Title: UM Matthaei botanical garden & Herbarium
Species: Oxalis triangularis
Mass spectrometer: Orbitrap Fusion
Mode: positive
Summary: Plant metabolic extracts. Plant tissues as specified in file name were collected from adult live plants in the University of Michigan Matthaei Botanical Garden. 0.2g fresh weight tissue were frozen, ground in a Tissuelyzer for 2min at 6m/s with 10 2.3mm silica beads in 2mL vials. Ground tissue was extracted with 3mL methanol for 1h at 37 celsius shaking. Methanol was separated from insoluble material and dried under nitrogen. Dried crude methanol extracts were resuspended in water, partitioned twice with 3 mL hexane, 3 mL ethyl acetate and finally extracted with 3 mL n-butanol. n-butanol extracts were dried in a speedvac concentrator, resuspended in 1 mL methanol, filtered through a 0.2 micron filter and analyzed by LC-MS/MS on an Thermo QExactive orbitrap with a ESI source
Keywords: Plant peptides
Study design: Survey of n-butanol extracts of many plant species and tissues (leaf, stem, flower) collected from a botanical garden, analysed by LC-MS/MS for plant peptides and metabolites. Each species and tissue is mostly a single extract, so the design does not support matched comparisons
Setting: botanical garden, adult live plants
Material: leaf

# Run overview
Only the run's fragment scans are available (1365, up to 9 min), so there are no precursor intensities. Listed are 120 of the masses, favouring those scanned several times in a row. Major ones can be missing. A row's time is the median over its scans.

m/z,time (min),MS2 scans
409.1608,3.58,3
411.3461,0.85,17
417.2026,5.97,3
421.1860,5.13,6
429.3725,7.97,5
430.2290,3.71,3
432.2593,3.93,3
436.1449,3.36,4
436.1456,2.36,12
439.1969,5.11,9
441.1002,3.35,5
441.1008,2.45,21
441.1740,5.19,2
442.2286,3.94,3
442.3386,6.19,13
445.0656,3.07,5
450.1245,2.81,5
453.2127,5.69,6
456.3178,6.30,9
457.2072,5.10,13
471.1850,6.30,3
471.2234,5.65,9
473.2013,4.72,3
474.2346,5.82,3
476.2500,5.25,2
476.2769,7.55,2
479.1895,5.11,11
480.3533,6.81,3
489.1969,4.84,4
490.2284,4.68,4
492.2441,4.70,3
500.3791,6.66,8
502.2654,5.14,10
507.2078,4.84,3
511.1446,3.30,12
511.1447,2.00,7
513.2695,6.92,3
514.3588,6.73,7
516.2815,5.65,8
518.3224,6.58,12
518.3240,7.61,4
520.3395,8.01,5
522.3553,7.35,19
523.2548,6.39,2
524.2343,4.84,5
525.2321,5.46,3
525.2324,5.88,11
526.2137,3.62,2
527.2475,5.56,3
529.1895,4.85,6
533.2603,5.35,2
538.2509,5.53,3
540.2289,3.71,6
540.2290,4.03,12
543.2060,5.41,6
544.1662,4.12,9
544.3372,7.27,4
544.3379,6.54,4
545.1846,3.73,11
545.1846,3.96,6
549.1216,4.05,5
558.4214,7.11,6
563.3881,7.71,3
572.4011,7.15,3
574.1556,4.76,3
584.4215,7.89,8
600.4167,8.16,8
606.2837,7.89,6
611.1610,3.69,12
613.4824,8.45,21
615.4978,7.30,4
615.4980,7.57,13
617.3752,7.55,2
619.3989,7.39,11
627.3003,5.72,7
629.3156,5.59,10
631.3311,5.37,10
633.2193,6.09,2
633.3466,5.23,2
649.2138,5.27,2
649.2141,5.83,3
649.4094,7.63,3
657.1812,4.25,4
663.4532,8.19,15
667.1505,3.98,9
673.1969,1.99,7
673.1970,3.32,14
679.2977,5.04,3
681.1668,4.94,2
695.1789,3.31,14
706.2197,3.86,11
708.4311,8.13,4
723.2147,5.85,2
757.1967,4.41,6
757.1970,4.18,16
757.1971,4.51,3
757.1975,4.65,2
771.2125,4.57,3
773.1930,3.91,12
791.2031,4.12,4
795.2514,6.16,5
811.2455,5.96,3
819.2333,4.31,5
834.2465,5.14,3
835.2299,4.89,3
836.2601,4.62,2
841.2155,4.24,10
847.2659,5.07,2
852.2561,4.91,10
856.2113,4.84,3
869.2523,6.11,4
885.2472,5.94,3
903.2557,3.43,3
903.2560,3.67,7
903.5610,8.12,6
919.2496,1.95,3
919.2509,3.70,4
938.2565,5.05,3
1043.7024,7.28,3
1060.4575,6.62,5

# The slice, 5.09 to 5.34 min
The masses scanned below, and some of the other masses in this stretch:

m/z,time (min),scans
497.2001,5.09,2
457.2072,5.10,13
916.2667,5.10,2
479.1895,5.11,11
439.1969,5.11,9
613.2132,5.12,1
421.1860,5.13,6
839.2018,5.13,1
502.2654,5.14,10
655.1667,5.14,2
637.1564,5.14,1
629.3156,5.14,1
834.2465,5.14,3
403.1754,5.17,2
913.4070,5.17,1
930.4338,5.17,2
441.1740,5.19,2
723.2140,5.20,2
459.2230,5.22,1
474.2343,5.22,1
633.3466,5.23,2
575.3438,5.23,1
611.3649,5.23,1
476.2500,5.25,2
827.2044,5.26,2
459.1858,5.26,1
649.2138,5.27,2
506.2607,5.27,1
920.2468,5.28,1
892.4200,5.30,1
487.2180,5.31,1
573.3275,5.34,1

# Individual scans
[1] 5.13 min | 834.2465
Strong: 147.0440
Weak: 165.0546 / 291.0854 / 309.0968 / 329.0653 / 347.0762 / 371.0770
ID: C38H44NO20+; most likely C38H40O20 as [M+NH4]+. No structure assigned.
Peak formulas, by exact mass: m/z 147.0440 C9H7O2+; m/z 165.0546 C9H9O3+; m/z 309.0968 C15H17O7+; m/z 329.0653 C17H13O7+; m/z 347.0762 C17H15O8+; m/z 371.0770 C19H15O8+

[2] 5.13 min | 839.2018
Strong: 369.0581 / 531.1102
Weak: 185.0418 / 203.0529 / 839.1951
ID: Appears at about the same time as scan 1, and the two masses fit one molecule, C38H40O20, as [M+NH4]+ there and [M+Na]+ here. The ion is then C38H40NaO20+.
Peak formulas, by exact mass: m/z 185.0418 C6H10NaO5+; m/z 203.0529 C6H12NaO6+; m/z 369.0581 C17H14NaO8+; m/z 531.1102 C23H24NaO13+; m/z 839.1951 C38H40NaO20+ (precursor)

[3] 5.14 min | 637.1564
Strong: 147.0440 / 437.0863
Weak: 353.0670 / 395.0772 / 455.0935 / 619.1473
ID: Tentative composition C32H29O14+.
Peak formulas, by exact mass: m/z 147.0440 C9H7O2+; m/z 353.0670 C19H13O7+; m/z 395.0772 C21H15O8+; m/z 437.0863 C23H17O9+; m/z 619.1473 C32H27O13+ (loss of H2O)

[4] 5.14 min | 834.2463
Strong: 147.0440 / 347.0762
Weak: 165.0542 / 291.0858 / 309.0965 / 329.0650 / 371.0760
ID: C38H44NO20+; most likely C38H40O20 as [M+NH4]+. No structure assigned.
Peak formulas, by exact mass: m/z 147.0440 C9H7O2+; m/z 165.0542 C9H9O3+; m/z 291.0858 C15H15O6+; m/z 309.0965 C15H17O7+; m/z 329.0650 C17H13O7+; m/z 347.0762 C17H15O8+; m/z 371.0760 C19H15O8+

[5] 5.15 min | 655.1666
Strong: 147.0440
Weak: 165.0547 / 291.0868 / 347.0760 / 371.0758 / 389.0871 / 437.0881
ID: C32H31O15+; most likely C32H30O15 as [M+H]+. No structure assigned.
Possible structures for C32H30O15 [M+H]+ (probability): 0.13 COc1cc(-c2oc3cc(O)cc(O)c3c(=O)c2OC2OC(COC(=O)C=Cc3ccc(O)cc3)C(O)C(O)C2O)cc(OC)c1O (in silico); 0.09 COc1cc(-c2oc3cc(O)cc(O)c3c(=O)c2OC2OC(CO)C(OC(=O)C=Cc3ccc(O)cc3)C(O)C2O)cc(OC)c1O; 0.06 COc1cc(-c2oc3cc(O)c(OC)c(O)c3c(=O)c2OC2OC(COC(=O)C=Cc3ccc(O)cc3)C(O)C(O)C2O)ccc1O; 0.72 other
Peak formulas, by exact mass: m/z 147.0440 C9H7O2+; m/z 165.0547 C9H9O3+; m/z 291.0868 C15H15O6+; m/z 347.0760 C17H15O8+; m/z 371.0758 C19H15O8+; m/z 389.0871 C19H17O9+; m/z 437.0881 C23H17O9+

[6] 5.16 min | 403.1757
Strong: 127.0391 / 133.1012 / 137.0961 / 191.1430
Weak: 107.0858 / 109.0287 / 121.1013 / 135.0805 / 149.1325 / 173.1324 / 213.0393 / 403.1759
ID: C22H27O7+; most likely C22H26O7 as [M+H]+. No structure assigned.
Peak formulas, by exact mass: m/z 107.0858 C8H11+; m/z 109.0287 C6H5O2+; m/z 121.1013 C9H13+; m/z 127.0391 C6H7O3+; m/z 133.1012 C10H13+; m/z 135.0805 C9H11O+; m/z 137.0961 C9H13O+; m/z 149.1325 C11H17+; m/z 173.1324 C13H17+; m/z 191.1430 C13H19O+; m/z 213.0393 C9H9O6+; m/z 403.1759 C22H27O7+ (precursor)

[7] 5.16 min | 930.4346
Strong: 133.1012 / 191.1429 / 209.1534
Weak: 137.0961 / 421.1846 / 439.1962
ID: C44H68NO20+; most likely C22H32O10 as [2M+NH4]+. No structure assigned. Class: Fatty Acyls. Another ion of the same compound would help confirm this.
Peak formulas, by exact mass: m/z 133.1012 C10H13+; m/z 137.0961 C9H13O+; m/z 191.1429 C13H19O+; m/z 209.1534 C13H21O2+; m/z 439.1962 C22H31O9+

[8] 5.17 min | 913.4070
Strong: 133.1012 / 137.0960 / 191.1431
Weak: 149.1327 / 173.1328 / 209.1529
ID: Appears at about the same time as scan 7, and the two masses fit one molecule, C22H32O10, as [2M+NH4]+ there and [2M+H]+ here. So this ion is probably C44H65O20+.
Possible structures for C22H32O10 [2M+H]+ (probability): 0.19 CC1=CC(=O)CC(C)(C)C1C=CC(C)OC1OC(COC(=O)CC(=O)O)C(O)C(O)C1O (in silico); 0.81 other
Peak formulas, by exact mass: m/z 133.1012 C10H13+; m/z 137.0960 C9H13O+; m/z 149.1327 C11H17+; m/z 173.1328 C13H17+; m/z 191.1431 C13H19O+

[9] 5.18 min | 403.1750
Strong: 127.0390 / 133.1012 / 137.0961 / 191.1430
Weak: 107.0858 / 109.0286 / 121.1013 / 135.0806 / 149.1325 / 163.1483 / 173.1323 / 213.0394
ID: C22H27O7+; most likely C22H26O7 as [M+H]+. No structure assigned.
Peak formulas, by exact mass: m/z 107.0858 C8H11+; m/z 109.0286 C6H5O2+; m/z 121.1013 C9H13+; m/z 127.0390 C6H7O3+; m/z 133.1012 C10H13+; m/z 135.0806 C9H11O+; m/z 137.0961 C9H13O+; m/z 149.1325 C11H17+; m/z 163.1483 C12H19+; m/z 173.1323 C13H17+; m/z 191.1430 C13H19O+; m/z 213.0394 C9H9O6+

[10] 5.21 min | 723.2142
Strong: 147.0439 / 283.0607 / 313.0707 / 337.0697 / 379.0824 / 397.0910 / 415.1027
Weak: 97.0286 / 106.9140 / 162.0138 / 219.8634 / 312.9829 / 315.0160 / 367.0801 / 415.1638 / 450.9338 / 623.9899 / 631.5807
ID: The ion is C33H39O18+.
Peak formulas, by exact mass: m/z 97.0286 C5H5O2+; m/z 147.0439 C9H7O2+; m/z 283.0607 C16H11O5+; m/z 313.0707 C17H13O6+; m/z 379.0824 C21H15O7+; m/z 415.1027 C21H19O9+

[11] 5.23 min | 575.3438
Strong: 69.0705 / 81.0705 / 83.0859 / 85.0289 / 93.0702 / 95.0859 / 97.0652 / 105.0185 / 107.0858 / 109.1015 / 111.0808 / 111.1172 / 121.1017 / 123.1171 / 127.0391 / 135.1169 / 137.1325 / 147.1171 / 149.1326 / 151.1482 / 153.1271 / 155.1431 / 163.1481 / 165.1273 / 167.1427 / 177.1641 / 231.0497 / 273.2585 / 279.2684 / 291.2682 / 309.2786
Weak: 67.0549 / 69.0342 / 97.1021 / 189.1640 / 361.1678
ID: C29H51O11+; most likely C29H50O11 as [M+H]+. No structure assigned. Class: Prenol lipids.
Peak formulas, by exact mass: m/z 67.0549 C5H7+; m/z 69.0342 C4H5O+; m/z 69.0705 C5H9+; m/z 81.0705 C6H9+; m/z 83.0859 C6H11+; m/z 85.0289 C4H5O2+; m/z 93.0702 C7H9+; m/z 95.0859 C7H11+; m/z 97.0652 C6H9O+; m/z 97.1021 C7H13+; m/z 105.0185 C3H5O4+; m/z 107.0858 C8H11+; m/z 109.1015 C8H13+; m/z 111.0808 C7H11O+; m/z 111.1172 C8H15+; m/z 121.1017 C9H13+; m/z 123.1171 C9H15+; m/z 127.0391 C6H7O3+; m/z 135.1169 C10H15+; m/z 137.1325 C10H17+; m/z 147.1171 C11H15+; m/z 149.1326 C11H17+; m/z 151.1482 C11H19+; m/z 153.1271 C10H17O+; m/z 155.1431 C10H19O+; m/z 163.1481 C12H19+; m/z 165.1273 C11H17O+; m/z 167.1427 C11H19O+; m/z 177.1641 C13H21+; m/z 189.1640 C14H21+; m/z 231.0497 C9H11O7+; m/z 273.2585 C20H33+; m/z 279.2684 C19H35O+; m/z 291.2682 C20H35O+; m/z 309.2786 C20H37O2+

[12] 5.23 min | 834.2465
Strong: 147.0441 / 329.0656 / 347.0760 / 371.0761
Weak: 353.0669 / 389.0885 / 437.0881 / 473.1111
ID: C38H44NO20+; most likely C38H40O20 as [M+NH4]+. No structure assigned.
Peak formulas, by exact mass: m/z 147.0441 C9H7O2+; m/z 329.0656 C17H13O7+; m/z 347.0760 C17H15O8+; m/z 353.0669 C19H13O7+; m/z 371.0761 C19H15O8+; m/z 389.0885 C19H17O9+; m/z 437.0881 C23H17O9+

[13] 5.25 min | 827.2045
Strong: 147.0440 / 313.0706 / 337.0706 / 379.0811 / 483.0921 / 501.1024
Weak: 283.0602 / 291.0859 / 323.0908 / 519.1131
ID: C39H39O20+; most likely C39H38O20 as [M+H]+. No structure assigned.
Possible structures for C39H38O20 [M+H]+ (probability): 0.10 O=C(O)CC(=O)OCC1OC(c2c(OC3OC(COC(=O)C=Cc4ccc(O)cc4)C(O)C(O)C3O)cc3oc(-c4ccc(O)cc4)cc(=O)c3c2O)C(O)C(O)C1O (in silico); 0.03 O=C(O)CC(=O)OCC1OC(c2c(O)cc3oc(-c4ccc(O)cc4)cc(=O)c3c2O)C(OC2OC(COC(=O)C=Cc3ccc(O)cc3)C(O)C(O)C2O)C(O)C1O (in silico); 0.87 other
Peak formulas, by exact mass: m/z 147.0440 C9H7O2+; m/z 283.0602 C16H11O5+; m/z 291.0859 C15H15O6+; m/z 313.0706 C17H13O6+; m/z 323.0908 C19H15O5+; m/z 337.0706 C19H13O6+; m/z 379.0811 C21H15O7+; m/z 483.0921 C24H19O11+; m/z 501.1024 C24H21O12+; m/z 519.1131 C24H23O13+

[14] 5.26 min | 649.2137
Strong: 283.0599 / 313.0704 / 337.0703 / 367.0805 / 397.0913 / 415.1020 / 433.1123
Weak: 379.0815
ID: C31H37O15+; most likely C31H36O15 as [M+H]+. No structure assigned. Class: Flavonoids.
Peak formulas, by exact mass: m/z 283.0599 C16H11O5+; m/z 313.0704 C17H13O6+; m/z 337.0703 C19H13O6+; m/z 367.0805 C20H15O7+; m/z 379.0815 C21H15O7+; m/z 397.0913 C21H17O8+; m/z 415.1020 C21H19O9+; m/z 433.1123 C21H21O10+

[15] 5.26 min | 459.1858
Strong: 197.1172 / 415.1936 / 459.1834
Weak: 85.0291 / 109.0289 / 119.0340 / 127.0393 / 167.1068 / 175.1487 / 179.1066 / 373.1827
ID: Small ions: 127.0393 C6H7O3+, 109.0289 C6H5O2+. No confident formula. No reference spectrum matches.

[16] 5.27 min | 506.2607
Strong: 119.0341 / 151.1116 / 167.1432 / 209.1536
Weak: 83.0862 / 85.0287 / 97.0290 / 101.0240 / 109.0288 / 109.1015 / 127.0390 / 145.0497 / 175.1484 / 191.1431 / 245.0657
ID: Tentative composition C23H40NO11+.
Peak formulas, by exact mass: m/z 83.0862 C6H11+; m/z 85.0287 C4H5O2+; m/z 97.0290 C5H5O2+; m/z 101.0240 C4H5O3+; m/z 109.0288 C6H5O2+; m/z 109.1015 C8H13+; m/z 119.0341 C4H7O4+; m/z 127.0390 C6H7O3+; m/z 145.0497 C6H9O4+; m/z 151.1116 C10H15O+; m/z 167.1432 C11H19O+; m/z 175.1484 C13H19+; m/z 191.1431 C13H19O+; m/z 209.1536 C13H21O2+; m/z 245.0657 C10H13O7+

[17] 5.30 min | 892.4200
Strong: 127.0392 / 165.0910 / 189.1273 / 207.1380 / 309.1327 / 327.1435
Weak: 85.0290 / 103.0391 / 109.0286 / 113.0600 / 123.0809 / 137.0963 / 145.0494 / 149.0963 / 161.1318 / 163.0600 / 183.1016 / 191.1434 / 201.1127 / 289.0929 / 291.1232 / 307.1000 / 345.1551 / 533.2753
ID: Small ions: 127.0392 C6H7O3+, 109.0286 C6H5O2+, 85.0290 C4H5O2+. No confident formula. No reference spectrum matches.

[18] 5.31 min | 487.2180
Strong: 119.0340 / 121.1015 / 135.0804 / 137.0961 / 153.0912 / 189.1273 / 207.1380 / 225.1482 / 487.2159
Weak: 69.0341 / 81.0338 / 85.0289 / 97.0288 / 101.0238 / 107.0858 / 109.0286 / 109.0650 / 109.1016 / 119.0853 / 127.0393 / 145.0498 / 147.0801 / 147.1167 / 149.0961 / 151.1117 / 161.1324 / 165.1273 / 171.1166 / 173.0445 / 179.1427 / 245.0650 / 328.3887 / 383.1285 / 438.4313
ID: Tentative composition C23H35O11+.
Peak formulas, by exact mass: m/z 69.0341 C4H5O+; m/z 81.0338 C5H5O+; m/z 85.0289 C4H5O2+; m/z 97.0288 C5H5O2+; m/z 101.0238 C4H5O3+; m/z 107.0858 C8H11+; m/z 109.0286 C6H5O2+; m/z 109.0650 C7H9O+; m/z 109.1016 C8H13+; m/z 119.0340 C4H7O4+; m/z 119.0853 C9H11+; m/z 121.1015 C9H13+; m/z 127.0393 C6H7O3+; m/z 135.0804 C9H11O+; m/z 137.0961 C9H13O+; m/z 145.0498 C6H9O4+; m/z 147.0801 C10H11O+; m/z 147.1167 C11H15+; m/z 149.0961 C10H13O+; m/z 151.1117 C10H15O+; m/z 153.0912 C9H13O2+; m/z 161.1324 C12H17+; m/z 165.1273 C11H17O+; m/z 171.1166 C13H15+; m/z 173.0445 C7H9O5+; m/z 179.1427 C12H19O+; m/z 189.1273 C13H17O+; m/z 207.1380 C13H19O2+; m/z 225.1482 C13H21O3+; m/z 487.2159 C23H35O11+ (precursor)

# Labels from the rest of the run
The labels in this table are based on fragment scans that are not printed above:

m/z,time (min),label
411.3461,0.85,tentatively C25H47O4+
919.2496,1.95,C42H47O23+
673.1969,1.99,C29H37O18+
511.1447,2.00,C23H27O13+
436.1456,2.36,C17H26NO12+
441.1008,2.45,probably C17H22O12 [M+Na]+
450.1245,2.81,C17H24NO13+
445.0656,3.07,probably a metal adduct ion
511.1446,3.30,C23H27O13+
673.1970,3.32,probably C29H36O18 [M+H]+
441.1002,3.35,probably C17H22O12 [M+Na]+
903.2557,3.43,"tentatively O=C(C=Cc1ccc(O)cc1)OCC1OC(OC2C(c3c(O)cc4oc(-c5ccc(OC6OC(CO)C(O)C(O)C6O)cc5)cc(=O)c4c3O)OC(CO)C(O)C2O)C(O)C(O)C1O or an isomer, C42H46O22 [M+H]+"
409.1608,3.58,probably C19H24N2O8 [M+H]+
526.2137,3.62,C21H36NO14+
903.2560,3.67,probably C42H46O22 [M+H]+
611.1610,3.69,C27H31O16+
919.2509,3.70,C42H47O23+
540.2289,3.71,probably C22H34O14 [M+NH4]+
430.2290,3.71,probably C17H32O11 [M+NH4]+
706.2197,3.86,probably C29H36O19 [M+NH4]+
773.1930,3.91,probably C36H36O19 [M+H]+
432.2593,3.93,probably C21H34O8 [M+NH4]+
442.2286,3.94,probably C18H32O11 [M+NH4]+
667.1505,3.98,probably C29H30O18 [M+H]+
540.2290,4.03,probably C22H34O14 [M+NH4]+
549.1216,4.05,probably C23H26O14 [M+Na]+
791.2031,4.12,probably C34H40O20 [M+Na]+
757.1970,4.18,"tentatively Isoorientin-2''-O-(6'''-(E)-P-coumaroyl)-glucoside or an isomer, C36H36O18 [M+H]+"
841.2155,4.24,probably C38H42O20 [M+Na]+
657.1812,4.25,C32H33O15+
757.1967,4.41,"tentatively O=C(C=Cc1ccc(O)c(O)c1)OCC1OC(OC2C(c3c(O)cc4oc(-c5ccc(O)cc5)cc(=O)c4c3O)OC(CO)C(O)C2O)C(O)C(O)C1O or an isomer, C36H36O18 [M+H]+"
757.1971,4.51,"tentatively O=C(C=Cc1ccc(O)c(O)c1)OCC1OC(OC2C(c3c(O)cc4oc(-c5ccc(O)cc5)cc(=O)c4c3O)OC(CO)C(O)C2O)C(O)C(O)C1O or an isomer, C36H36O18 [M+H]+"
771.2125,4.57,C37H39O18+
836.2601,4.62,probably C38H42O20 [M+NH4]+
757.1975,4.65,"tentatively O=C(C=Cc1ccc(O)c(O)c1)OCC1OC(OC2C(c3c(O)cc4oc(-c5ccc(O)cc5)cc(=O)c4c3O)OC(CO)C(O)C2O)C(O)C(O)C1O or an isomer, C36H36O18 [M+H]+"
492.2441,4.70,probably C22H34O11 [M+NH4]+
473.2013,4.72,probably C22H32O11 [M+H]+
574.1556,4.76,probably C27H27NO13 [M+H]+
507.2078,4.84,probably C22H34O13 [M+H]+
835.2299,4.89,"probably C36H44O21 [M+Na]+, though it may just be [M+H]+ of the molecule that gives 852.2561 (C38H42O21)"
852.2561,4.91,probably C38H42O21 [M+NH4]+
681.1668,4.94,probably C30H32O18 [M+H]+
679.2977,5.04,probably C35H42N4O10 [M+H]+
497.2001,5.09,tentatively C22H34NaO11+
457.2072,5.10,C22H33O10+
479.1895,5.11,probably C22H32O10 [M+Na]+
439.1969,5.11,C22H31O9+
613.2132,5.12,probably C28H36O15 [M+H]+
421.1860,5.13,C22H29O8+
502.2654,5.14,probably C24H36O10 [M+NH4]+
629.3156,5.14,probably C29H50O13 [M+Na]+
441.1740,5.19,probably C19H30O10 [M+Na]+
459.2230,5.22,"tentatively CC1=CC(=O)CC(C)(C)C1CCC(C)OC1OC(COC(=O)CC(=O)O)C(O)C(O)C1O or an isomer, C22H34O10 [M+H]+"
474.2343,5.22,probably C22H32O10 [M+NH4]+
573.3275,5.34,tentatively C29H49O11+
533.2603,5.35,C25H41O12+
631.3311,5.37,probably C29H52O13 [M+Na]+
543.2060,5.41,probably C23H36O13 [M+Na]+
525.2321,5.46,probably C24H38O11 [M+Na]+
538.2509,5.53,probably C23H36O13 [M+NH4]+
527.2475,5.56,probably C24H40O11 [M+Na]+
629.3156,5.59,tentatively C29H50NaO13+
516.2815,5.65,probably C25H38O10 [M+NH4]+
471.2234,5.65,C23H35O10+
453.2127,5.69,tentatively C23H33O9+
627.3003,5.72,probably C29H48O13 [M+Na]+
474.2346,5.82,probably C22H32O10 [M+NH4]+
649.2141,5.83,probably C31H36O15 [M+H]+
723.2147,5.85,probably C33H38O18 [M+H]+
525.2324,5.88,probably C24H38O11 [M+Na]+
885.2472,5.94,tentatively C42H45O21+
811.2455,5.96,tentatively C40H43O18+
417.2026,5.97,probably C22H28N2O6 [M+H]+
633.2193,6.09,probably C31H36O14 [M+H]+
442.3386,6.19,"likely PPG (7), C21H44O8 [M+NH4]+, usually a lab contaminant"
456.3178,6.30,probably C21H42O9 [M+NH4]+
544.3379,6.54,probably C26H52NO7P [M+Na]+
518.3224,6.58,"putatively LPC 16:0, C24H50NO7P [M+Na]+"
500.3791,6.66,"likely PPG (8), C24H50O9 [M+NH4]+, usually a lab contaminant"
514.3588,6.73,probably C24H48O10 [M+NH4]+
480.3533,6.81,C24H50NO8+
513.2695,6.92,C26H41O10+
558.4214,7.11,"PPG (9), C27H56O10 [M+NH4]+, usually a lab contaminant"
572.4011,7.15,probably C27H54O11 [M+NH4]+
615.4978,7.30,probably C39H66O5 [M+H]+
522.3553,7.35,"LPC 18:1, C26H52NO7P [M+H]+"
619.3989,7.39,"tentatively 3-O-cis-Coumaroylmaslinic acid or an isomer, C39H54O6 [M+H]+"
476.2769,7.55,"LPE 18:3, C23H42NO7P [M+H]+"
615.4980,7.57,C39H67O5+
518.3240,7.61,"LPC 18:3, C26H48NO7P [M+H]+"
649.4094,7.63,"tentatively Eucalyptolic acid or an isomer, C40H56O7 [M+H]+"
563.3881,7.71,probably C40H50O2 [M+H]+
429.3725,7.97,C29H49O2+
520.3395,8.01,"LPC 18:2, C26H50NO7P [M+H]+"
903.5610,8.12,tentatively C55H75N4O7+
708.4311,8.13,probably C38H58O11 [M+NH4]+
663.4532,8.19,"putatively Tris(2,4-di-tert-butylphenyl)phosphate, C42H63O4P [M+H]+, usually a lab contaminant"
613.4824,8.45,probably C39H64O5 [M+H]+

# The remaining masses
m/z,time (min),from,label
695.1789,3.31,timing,probably [M+Na]+ of the molecule that gives 673.1970 (C29H36O18)
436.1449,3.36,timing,probably [M+NH4]+ of the molecule that gives 441.1002 (C17H22O12)
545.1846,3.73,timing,probably [M+Na]+ of the molecule that gives 540.2289 (C22H34O14)
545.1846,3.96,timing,probably [M+Na]+ of the molecule that gives 540.2290 (C22H34O14)
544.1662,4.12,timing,probably [M+NH4]+ of the molecule that gives 549.1216 (C23H26O14)
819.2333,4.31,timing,probably [M+H]+ of the molecule that gives 841.2155 (C38H42O20)
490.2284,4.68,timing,probably [M+NH4]+ of the molecule that gives 473.2013 (C22H32O11)
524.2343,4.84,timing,probably [M+NH4]+ of the molecule that gives 507.2078 (C22H34O13)
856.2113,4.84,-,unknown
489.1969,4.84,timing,probably [M+H-H2O]+ of the molecule that gives 507.2078 (C22H34O13)
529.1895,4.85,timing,probably [M+Na]+ of the molecule that gives 507.2078 (C22H34O13)
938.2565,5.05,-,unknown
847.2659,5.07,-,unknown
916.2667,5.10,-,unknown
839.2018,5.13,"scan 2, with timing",probably [M+Na]+ of the molecule that gives 834.2465 (C38H40O20)
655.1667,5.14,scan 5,probably C32H30O15 [M+H]+
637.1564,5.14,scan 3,tentatively C32H29O14+
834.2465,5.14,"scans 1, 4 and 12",probably C38H40O20 [M+NH4]+
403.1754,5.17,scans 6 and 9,probably C22H26O7 [M+H]+
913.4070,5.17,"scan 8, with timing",probably [2M+H]+ of the molecule that gives 474.2343 (C22H32O10)
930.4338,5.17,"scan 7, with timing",probably [2M+NH4]+ of the molecule that gives 474.2343 (C22H32O10)
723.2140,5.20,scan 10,C33H39O18+
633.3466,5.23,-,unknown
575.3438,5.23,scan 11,probably C29H50O11 [M+H]+
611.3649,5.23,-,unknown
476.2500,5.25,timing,probably [M+NH4]+ of the molecule that gives 459.2230 (C22H34O10)
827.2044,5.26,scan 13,probably C39H38O20 [M+H]+
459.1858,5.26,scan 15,unknown
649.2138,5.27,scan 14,probably C31H36O15 [M+H]+
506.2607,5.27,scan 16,tentatively C23H40NO11+
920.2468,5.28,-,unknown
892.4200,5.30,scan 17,unknown
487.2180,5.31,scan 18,tentatively C23H35O11+
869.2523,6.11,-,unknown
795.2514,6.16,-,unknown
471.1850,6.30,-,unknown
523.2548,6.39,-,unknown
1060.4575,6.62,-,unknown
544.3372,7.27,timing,probably [M+Na]+ of the molecule that gives 522.3553 (LPC 18:1)
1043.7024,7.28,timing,probably [2M+H]+ of the molecule that gives 522.3553 (LPC 18:1)
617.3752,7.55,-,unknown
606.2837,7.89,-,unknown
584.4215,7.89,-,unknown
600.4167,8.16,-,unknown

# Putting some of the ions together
- At 3.32 min, 2 masses probably come from one molecule, C29H36O18: 673.1970 [M+H]+ and 695.1789 [M+Na]+.
- At 3.35 min, 2 masses probably come from one molecule, C17H22O12: 441.1002 [M+Na]+ and 436.1449 [M+NH4]+.
- At 3.71 min, 2 masses probably come from one molecule, C22H34O14: 540.2289 [M+NH4]+ and 545.1846 [M+Na]+.
- At 4.03 min, 2 masses probably come from one molecule, C22H34O14: 540.2290 [M+NH4]+ and 545.1846 [M+Na]+.
- At 4.05 min, 2 masses probably come from one molecule, C23H26O14: 549.1216 [M+Na]+ and 544.1662 [M+NH4]+.
- At 4.24 min, 2 masses probably come from one molecule, C38H42O20: 841.2155 [M+Na]+ and 819.2333 [M+H]+.
- At 4.72 min, 2 masses probably come from one molecule, C22H32O11: 473.2013 [M+H]+ and 490.2284 [M+NH4]+.
- At 4.84 min, 4 masses probably come from one molecule, C22H34O13: 507.2078 [M+H]+, 529.1895 [M+Na]+, 524.2343 [M+NH4]+ and 489.1969 [M+H-H2O]+.
- At 5.14 min, 2 masses probably come from one molecule, C38H40O20: 834.2465 [M+NH4]+ and 839.2018 [M+Na]+.
- At 5.22 min, 2 masses probably come from one molecule, tentatively CC1=CC(=O)CC(C)(C)C1CCC(C)OC1OC(COC(=O)CC(=O)O)C(O)C(O)C1O or an isomer (C22H34O10): 459.2230 [M+H]+ and 476.2500 [M+NH4]+.
- At 5.22 min, 3 masses probably come from one molecule, C22H32O10: 474.2343 [M+NH4]+, 913.4070 [2M+H]+ and 930.4338 [2M+NH4]+.
- At 7.35 min, 3 masses probably come from one molecule, LPC 18:1 (C26H52NO7P): 522.3553 [M+H]+, 544.3372 [M+Na]+ and 1043.7024 [2M+H]+.